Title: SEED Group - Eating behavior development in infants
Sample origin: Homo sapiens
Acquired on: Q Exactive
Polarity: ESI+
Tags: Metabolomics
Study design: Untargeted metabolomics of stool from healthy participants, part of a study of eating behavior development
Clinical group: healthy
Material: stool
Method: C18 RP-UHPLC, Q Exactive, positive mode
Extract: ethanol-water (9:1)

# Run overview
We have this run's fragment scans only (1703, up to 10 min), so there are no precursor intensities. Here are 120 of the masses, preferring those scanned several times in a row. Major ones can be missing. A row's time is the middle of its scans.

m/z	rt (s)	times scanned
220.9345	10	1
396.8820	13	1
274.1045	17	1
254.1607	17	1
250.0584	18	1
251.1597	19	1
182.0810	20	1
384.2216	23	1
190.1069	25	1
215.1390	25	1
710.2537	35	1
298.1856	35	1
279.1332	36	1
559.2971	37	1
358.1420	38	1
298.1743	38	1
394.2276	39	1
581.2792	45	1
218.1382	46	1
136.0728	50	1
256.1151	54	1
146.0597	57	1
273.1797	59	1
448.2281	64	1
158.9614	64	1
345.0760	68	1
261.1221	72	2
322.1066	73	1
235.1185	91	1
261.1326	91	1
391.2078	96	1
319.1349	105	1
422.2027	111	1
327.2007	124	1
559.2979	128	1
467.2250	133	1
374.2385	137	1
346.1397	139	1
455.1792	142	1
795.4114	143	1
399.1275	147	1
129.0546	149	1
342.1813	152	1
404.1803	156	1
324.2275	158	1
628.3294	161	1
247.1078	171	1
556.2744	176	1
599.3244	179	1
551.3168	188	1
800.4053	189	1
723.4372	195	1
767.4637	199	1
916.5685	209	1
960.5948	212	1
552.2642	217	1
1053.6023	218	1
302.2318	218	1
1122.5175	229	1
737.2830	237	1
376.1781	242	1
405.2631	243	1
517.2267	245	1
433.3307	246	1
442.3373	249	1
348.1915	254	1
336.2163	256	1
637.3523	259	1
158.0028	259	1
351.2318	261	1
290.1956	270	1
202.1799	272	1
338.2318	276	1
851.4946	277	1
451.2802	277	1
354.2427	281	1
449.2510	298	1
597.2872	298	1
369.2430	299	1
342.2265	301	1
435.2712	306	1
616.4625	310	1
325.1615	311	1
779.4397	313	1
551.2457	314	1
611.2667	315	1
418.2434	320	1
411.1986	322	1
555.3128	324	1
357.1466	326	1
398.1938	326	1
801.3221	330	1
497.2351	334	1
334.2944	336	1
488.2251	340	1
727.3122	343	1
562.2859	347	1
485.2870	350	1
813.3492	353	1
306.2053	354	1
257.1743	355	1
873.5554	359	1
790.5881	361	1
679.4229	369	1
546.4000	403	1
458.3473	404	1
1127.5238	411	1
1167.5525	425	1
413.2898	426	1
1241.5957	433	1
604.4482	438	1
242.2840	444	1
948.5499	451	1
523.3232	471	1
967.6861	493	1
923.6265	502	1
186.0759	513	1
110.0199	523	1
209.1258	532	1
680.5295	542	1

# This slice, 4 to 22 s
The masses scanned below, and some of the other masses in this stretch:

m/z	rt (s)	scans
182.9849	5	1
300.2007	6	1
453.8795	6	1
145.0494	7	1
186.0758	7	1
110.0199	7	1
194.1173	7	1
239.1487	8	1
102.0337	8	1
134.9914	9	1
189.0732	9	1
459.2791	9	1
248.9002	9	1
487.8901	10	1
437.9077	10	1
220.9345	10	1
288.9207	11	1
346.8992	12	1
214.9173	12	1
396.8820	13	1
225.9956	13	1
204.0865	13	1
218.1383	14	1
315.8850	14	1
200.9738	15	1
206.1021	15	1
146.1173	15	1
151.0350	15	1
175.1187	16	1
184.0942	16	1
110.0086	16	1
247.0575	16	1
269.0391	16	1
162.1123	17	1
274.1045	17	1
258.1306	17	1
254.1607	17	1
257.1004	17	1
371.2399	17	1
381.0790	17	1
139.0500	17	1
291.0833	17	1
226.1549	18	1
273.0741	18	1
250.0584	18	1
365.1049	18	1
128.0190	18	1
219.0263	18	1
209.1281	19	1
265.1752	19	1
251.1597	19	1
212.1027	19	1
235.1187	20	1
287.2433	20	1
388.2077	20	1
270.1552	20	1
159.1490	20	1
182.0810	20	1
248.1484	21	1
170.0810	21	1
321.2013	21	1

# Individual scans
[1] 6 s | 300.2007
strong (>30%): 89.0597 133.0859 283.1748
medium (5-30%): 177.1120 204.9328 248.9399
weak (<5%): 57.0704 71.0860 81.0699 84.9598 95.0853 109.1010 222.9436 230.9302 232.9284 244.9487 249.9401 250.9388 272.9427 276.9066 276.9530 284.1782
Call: Best structure, with high confidence: Hexaethylene glycol, OCCOCCOCCOCCOCCOCCO (C12H26O7, [M+NH4]+). (p = 0.91). Likely class: Organooxygen compounds.
Chance of each structure for C12H26O7 [M+NH4]+:
Hexaethylene glycol, OCCOCCOCCOCCOCCOCCO (0.91)
something else (0.09)
Annotated peaks:
81.0699: C6H9+
89.0597: C4H9O2+ from *CCOCCO
283.1748: C12H27O7+ (loss of NH3)

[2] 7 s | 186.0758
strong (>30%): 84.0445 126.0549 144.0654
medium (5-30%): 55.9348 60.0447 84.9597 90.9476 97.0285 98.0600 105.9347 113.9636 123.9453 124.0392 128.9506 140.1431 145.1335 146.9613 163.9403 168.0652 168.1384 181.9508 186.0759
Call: Composition C8H12NO4+; not identified further. (p = 1.00).
Chance of each structure for C8H13NO5 [M+H-H2O]+:
CC(=O)NC1C2OCC(O2)C(O)C1O (0.17)
something else (0.83)
Annotated peaks:
60.0447: C2H6NO+ (loss of C6H6O3)
84.0445: C4H6NO+ (loss of C4H6O3)
97.0285: C5H5O2+ (loss of C3H7NO2)
98.0600: C5H8NO+ (loss of C3H4O3)
124.0392: C6H6NO2+ (loss of C2H6O2)
126.0549: C6H8NO2+ (loss of C2H4O2)
144.0654: C6H10NO3+ (loss of C2H2O)
168.0652: C8H10NO3+ (loss of H2O)
186.0759: precursor

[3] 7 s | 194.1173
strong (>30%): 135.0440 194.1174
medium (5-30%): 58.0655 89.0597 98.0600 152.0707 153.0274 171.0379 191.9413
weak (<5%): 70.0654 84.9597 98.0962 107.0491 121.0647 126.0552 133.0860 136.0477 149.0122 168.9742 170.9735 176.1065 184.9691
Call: Composition C11H16NO2+; not identified further. (p = 0.99).
Chance of each structure for C11H16NO2 [M]+:
C[N+](C)(C)CC(=O)c1ccc(O)cc1 (in silico) (0.06)
(4-carboxyphenyl)methyl-trimethylazanium, C[N+](C)(C)Cc1ccc(C(=O)O)cc1 (0.04)
something else (0.90)
Annotated peaks:
58.0655: C3H8N+ (loss of C8H8O2)
70.0654: C4H8N+ (loss of C7H8O2)
98.0600: C5H8NO+ (loss of C6H8O)
98.0962: C6H12N+ (loss of C5H4O2)
107.0491: C7H7O+ (loss of C4H9NO)
121.0647: C8H9O+ (loss of C3H7NO)
126.0552: C6H8NO2+ (loss of C5H8)
135.0440: C8H7O2+ (loss of C3H9N)
152.0707: C8H10NO2+ (loss of C3H6)
176.1065: C11H14NO+ (loss of H2O)
194.1174: precursor

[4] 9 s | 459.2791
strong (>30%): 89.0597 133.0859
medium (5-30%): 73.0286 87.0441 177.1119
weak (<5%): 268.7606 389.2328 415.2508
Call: Best structure, with high confidence: decaethylene glycol, OCCOCCOCCOCCOCCOCCOCCOCCOCCOCCO (C20H42O11, [M+H]+). (p = 0.92). Likely class: Organooxygen compounds.
Chance of each structure for C20H42O11 [M+H]+:
decaethylene glycol, OCCOCCOCCOCCOCCOCCOCCOCCOCCOCCO (0.92)
something else (0.08)
Annotated peaks:
73.0286: C3H5O2+
87.0441: C4H7O2+
89.0597: C4H9O2+ from *CCOCCO
177.1119: C8H17O4+ from *CCOCCOCCOCCO

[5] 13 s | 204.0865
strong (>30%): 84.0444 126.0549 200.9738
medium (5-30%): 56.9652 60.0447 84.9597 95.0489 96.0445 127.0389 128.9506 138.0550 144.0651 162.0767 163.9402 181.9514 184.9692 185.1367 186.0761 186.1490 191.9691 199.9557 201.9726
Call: Composition C8H14NO5+; not identified further. (p = 1.00).
Annotated peaks:
60.0447: C2H6NO+ (loss of C6H8O4)
84.0444: C4H6NO+ (loss of C4H8O4)
95.0489: C6H7O+ (loss of C2H7NO4)
96.0445: C5H6NO+ (loss of C3H8O4)
126.0549: C6H8NO2+ (loss of C2H6O3)
127.0389: C6H7O3+ (loss of C2H7NO2)
138.0550: C7H8NO2+
144.0651: C6H10NO3+ (loss of C2H4O2)
162.0767: C6H12NO4+ (loss of C2H2O)
186.0761: C8H12NO4+ (loss of H2O)

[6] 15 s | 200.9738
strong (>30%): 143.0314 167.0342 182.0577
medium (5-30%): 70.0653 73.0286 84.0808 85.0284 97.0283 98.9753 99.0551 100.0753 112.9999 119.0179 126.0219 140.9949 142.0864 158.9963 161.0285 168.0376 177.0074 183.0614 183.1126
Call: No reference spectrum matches. No formula scored well.

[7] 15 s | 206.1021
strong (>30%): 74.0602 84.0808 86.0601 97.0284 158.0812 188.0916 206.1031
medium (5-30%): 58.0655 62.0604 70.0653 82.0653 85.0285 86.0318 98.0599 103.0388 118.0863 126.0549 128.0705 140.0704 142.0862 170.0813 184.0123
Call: Composition C8H16NO5+; not identified further. (p = 0.99). Likely class: Organooxygen compounds.
Annotated peaks:
58.0655: C3H8N+ (loss of C5H8O5)
62.0604: C2H8NO+ (loss of C6H8O4)
70.0653: C4H8N+ (loss of C4H8O5)
74.0602: C3H8NO+ (loss of C5H8O4)
82.0653: C5H8N+ (loss of C3H8O5)
84.0808: C5H10N+ (loss of C3H6O5)
85.0285: C4H5O2+ (loss of C4H11NO3)
86.0601: C4H8NO+ (loss of C4H8O4)
97.0284: C5H5O2+
98.0599: C5H8NO+ (loss of C3H8O4)
103.0388: C4H7O3+ (loss of C4H9NO2)
118.0863: C5H12NO2+ (loss of C3H4O3)
126.0549: C6H8NO2+
128.0705: C6H10NO2+ (loss of C2H6O3)
140.0704: C7H10NO2+
142.0862: C7H12NO2+ (loss of CH2O2 + H2O)
158.0812: C7H12NO3+ (loss of CH4O2)
170.0813: C8H12NO3+ (loss of 2 H2O)
188.0916: C8H14NO4+ (loss of H2O)
206.1031: precursor

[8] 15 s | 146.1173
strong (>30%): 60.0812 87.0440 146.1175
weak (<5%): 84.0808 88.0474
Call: Composition C7H16NO2+; not identified further. (p = 1.00).
Annotated peaks:
60.0812: C3H10N+ (loss of C4H6O2)
84.0808: C5H10N+ (loss of C2H6O2)
87.0440: C4H7O2+ (loss of C3H9N)
146.1175: precursor

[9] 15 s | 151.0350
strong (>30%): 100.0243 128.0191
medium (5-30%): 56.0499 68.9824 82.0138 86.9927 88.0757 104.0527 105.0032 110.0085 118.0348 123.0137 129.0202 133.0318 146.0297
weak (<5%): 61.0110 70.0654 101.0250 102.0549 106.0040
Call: Reads as magnesium adduct ion (MgC5H7N2O2+). (p = 0.79)

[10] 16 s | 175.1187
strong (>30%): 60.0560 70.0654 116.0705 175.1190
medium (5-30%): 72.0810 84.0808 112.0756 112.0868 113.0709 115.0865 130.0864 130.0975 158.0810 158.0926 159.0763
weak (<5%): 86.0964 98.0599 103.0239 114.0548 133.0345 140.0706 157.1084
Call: Level 2: Arginine | C6H14N4O2 | [M+H]+ | C(CNC(=N)N)CC(N)C(=O)O. Class: Organic acids and derivatives / Carboxylic acids and derivatives.
Annotated peaks:
70.0654: C4H8N+ (loss of C2H7N3O2)
72.0810: C4H10N+ (loss of C2H5N3O2)
98.0599: C5H8NO+ (loss of CH7N3O)
112.0868: C5H10N3+ (loss of CH5NO2)
113.0709: C5H9N2O+ (loss of CH6N2O)
115.0865: C5H11N2O+ (loss of CH4N2O)
116.0705: C5H10NO2+ from *CCCC(N)C(=O)O
130.0975: C5H12N3O+ (loss of CH3NO)
157.1084: C6H13N4O+ (loss of H2O)
158.0926: C6H12N3O2+ (loss of NH3)
175.1190: precursor

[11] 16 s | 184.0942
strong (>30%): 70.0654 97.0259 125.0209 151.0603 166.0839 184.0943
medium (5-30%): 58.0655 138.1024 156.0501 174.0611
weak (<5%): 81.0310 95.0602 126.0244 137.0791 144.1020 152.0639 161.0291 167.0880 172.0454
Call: Ion C7H15NNaO3+, likely [M+Na]+ of C7H15NO3; structure open. (p = 0.78). Likely class: Carboxylic acids and derivatives. A better scan would help confirm this.
Annotated peaks:
58.0655: C3H8N+ (loss of C4H7NaO3)
70.0654: C4H8N+ (loss of C3H7NaO3)
97.0259: C3H6NaO2+ (loss of C4H9NO)
125.0209: C4H6NaO3+ (loss of C3H9N)
166.0839: C7H13NNaO2+ (loss of H2O)
184.0943: precursor

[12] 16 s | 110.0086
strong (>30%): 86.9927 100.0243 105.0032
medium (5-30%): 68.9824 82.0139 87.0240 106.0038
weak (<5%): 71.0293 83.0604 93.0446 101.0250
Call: Reads as magnesium adduct ion (MgC3H4NO2+). (p = 0.96)

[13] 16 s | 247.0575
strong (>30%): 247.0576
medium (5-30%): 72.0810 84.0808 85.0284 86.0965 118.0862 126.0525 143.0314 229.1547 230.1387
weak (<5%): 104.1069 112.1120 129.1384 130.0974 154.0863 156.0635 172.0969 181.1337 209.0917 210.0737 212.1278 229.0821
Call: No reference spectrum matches. No formula scored well. By mass alone: 130.0974 C5H12N3O+, 118.0862 C5H12NO2+, 86.0965 C5H12N+, 85.0284 C4H5O2+, 84.0808 C5H10N+, 72.0810 C4H10N+.

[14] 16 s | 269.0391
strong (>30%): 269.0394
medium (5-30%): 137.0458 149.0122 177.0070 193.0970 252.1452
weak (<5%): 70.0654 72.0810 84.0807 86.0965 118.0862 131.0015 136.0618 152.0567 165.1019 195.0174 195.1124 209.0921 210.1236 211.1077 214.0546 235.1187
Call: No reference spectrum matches. No formula scored well. By mass alone: 137.0458 C5H5N4O+.

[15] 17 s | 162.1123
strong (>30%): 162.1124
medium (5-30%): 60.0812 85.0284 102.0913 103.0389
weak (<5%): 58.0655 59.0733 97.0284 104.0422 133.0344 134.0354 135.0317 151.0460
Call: Comes out with scan 11, and together they fit one molecule, C7H15NO3, as [M+Na]+ there and [M+H]+ here. That would make the ion C7H16NO3+.
Annotated peaks:
58.0655: C3H8N+ (loss of C4H8O3)
60.0812: C3H10N+ (loss of C4H6O3)
85.0284: C4H5O2+
102.0913: C5H12NO+ (loss of C2H4O2)
103.0389: C4H7O3+ (loss of C3H9N)
162.1124: precursor

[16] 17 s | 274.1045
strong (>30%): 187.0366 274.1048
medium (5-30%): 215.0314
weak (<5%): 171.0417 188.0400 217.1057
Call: Best ion formula, uncertain: C13H17NNaO4+. (p = 0.52).
Annotated peaks:
171.0417: C9H8NaO2+ (loss of C4H9NO2)
187.0366: C9H8NaO3+ (loss of C4H9NO)
215.0314: C10H8NaO4+ (loss of C3H9N)
274.1048: precursor

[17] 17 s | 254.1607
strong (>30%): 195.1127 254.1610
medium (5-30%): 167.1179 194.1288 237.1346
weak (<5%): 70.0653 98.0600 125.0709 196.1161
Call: Composition C11H20N5O2+; not identified further. (p = 1.00). Likely class: Carboxylic acids and derivatives.
Annotated peaks:
167.1179: C9H15N2O+ (loss of C2H5N3O)
194.1288: C10H16N3O+ (loss of CH4N2O)
195.1127: C10H15N2O2+ (loss of CH5N3)
237.1346: C11H17N4O2+ (loss of NH3)
254.1610: precursor

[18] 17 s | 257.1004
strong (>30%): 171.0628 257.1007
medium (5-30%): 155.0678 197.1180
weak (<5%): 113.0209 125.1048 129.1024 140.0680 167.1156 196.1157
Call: Composition C11H14N4NaO2+; not identified further. This ion alone may not settle the call.

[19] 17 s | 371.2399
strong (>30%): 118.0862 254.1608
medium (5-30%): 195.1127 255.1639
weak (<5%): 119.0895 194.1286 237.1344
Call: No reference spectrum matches. No formula scored well. By mass alone: 118.0862 C5H12NO2+.

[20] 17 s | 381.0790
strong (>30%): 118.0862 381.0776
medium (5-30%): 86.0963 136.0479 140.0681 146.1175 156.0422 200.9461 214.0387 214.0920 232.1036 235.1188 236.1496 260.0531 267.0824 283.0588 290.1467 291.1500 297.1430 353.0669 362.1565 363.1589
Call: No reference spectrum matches. No formula scored well. By mass alone: 146.1175 C7H16NO2+, 118.0862 C5H12NO2+, 86.0963 C5H12N+.

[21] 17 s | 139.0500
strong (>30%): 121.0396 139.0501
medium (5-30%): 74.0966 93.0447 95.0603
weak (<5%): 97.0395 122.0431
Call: Putatively Urocanic acid (C6H6N2O2, [M+H]+): O=C(O)C=Cc1c[nH]cn1. Class: Organoheterocyclic compounds > Azoles.
Annotated peaks:
93.0447: C5H5N2+ (loss of CH2O2)
95.0603: C5H7N2+ (loss of CO2)
97.0395: C4H5N2O+ (loss of C2H2O)
121.0396: C6H5N2O+ (loss of H2O)
139.0501: precursor

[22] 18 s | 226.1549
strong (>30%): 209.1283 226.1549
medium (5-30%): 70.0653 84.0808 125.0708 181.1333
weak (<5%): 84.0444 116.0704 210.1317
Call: Ion C11H20N3O2+, likely [M+H]+ of C11H19N3O2; structure open. (p = 0.81). Likely class: Carboxylic acids and derivatives.
Annotated peaks:
70.0653: C4H8N+ (loss of C7H12N2O2)
84.0808: C5H10N+ (loss of C6H10N2O2)
125.0708: C6H9N2O+ (loss of C5H11NO)
181.1333: C10H17N2O+ (loss of CH3NO)
209.1283: C11H17N2O2+ (loss of NH3)
226.1549: precursor

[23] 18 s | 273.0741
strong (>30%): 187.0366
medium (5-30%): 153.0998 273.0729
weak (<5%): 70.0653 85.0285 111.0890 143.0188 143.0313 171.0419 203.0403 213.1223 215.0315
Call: Composition C11H14KN4O2+; not identified further. This ion alone may not settle the call.

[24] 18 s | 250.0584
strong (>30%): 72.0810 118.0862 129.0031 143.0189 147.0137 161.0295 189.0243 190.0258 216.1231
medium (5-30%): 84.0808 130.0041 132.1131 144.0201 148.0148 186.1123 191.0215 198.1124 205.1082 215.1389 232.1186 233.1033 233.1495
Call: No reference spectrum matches. No formula scored well. By mass alone: 118.0862 C5H12NO2+, 84.0808 C5H10N+, 72.0810 C4H10N+.

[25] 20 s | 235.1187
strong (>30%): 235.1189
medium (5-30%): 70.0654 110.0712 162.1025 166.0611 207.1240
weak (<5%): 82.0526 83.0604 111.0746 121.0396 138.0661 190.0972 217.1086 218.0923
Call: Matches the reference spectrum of Cyclo(his-pro). Formula C11H14N4O2, ion [M+H]+, structure c1nc[nH]c1CC1NC(=O)C2CCCN2C1=O. Belongs to Organic acids and derivatives > Carboxylic acids and derivatives.
Annotated peaks:
70.0654: C4H8N+ (loss of C7H7N3O2)
110.0712: C5H8N3+ (loss of C6H7NO2)
138.0661: C6H8N3O+ (loss of C5H7NO)
162.1025: C9H12N3+ (loss of C2H3NO2)
166.0611: C7H8N3O2+ (loss of C4H7N)
190.0972: C10H12N3O+ (loss of CH3NO)
207.1240: C10H15N4O+ (loss of CO)
217.1086: C11H13N4O+ (loss of H2O)
235.1189: precursor

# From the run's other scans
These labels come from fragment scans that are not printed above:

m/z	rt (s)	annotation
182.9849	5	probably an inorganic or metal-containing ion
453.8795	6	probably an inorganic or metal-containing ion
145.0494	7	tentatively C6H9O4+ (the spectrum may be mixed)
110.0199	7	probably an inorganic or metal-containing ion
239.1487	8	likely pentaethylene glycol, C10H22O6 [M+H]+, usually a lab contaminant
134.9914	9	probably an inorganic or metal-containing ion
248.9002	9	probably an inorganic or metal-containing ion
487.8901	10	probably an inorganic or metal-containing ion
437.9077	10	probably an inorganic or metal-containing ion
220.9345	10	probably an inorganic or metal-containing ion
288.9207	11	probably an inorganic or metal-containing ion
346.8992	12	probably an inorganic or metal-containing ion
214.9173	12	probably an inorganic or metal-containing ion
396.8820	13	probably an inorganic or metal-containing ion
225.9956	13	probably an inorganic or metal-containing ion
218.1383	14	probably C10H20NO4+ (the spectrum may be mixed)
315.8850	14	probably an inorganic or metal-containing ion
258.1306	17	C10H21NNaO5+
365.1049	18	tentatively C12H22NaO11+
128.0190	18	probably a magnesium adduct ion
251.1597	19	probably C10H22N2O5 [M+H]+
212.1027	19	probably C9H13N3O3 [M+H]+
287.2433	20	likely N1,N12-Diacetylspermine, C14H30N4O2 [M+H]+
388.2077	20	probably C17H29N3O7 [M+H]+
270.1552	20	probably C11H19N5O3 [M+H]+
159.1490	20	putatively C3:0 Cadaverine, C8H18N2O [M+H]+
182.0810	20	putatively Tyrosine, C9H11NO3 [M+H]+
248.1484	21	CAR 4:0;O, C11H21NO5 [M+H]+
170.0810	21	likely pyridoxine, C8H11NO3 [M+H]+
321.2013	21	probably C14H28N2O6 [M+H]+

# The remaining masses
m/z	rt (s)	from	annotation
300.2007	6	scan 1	Hexaethylene glycol, C12H26O7 [M+NH4]+, usually a lab contaminant
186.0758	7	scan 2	C8H12NO4+
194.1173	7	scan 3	C11H16NO2+
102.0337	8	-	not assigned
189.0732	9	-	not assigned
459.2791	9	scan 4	decaethylene glycol, C20H42O11 [M+H]+, usually a lab contaminant
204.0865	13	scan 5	C8H14NO5+
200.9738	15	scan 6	not assigned
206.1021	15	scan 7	C8H16NO5+
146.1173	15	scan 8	C7H16NO2+
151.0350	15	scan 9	probably a magnesium adduct ion
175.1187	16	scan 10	putatively Arginine, C6H14N4O2 [M+H]+
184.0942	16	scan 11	probably C7H15NO3 [M+Na]+
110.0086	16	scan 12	probably a magnesium adduct ion
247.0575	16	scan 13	not assigned
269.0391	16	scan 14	not assigned
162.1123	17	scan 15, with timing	probably [M+H]+ of the molecule that gives 184.0942 (C7H15NO3)
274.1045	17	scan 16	tentatively C13H17NNaO4+
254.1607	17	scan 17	C11H20N5O2+
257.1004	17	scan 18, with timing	probably [M+Na]+ of the molecule that gives 235.1187 (putatively Cyclo(his-pro))
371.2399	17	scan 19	not assigned
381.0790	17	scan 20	not assigned
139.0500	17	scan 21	putatively Urocanic acid, C6H6N2O2 [M+H]+
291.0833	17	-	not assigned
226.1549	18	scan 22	probably C11H19N3O2 [M+H]+
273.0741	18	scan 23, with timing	probably [M+K]+ of the molecule that gives 235.1187 (putatively Cyclo(his-pro))
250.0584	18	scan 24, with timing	probably [M+K]+ of the molecule that gives 212.1027 (C9H13N3O3)
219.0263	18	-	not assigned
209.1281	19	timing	probably [M+H-NH3]+ of the molecule that gives 226.1549 (C11H19N3O2)
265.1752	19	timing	probably [M+NH4]+ of the molecule that gives 248.1484 (CAR 4:0;O)
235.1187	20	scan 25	putatively Cyclo(his-pro), C11H14N4O2 [M+H]+

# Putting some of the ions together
- At 16 s, 2 masses probably come from one molecule, C7H15NO3: 184.0942 [M+Na]+ and 162.1123 [M+H]+.
- At 18 s, 2 masses probably come from one molecule, C11H19N3O2: 226.1549 [M+H]+ and 209.1281 [M+H-NH3]+.
- At 19 s, 2 masses probably come from one molecule, C9H13N3O3: 212.1027 [M+H]+ and 250.0584 [M+K]+.
- At 20 s, 3 masses probably come from one molecule, putatively Cyclo(his-pro) (C11H14N4O2): 235.1187 [M+H]+, 257.1004 [M+Na]+ and 273.0741 [M+K]+.
- At 21 s, 2 masses probably come from one molecule, CAR 4:0;O (C11H21NO5): 248.1484 [M+H]+ and 265.1752 [M+NH4]+.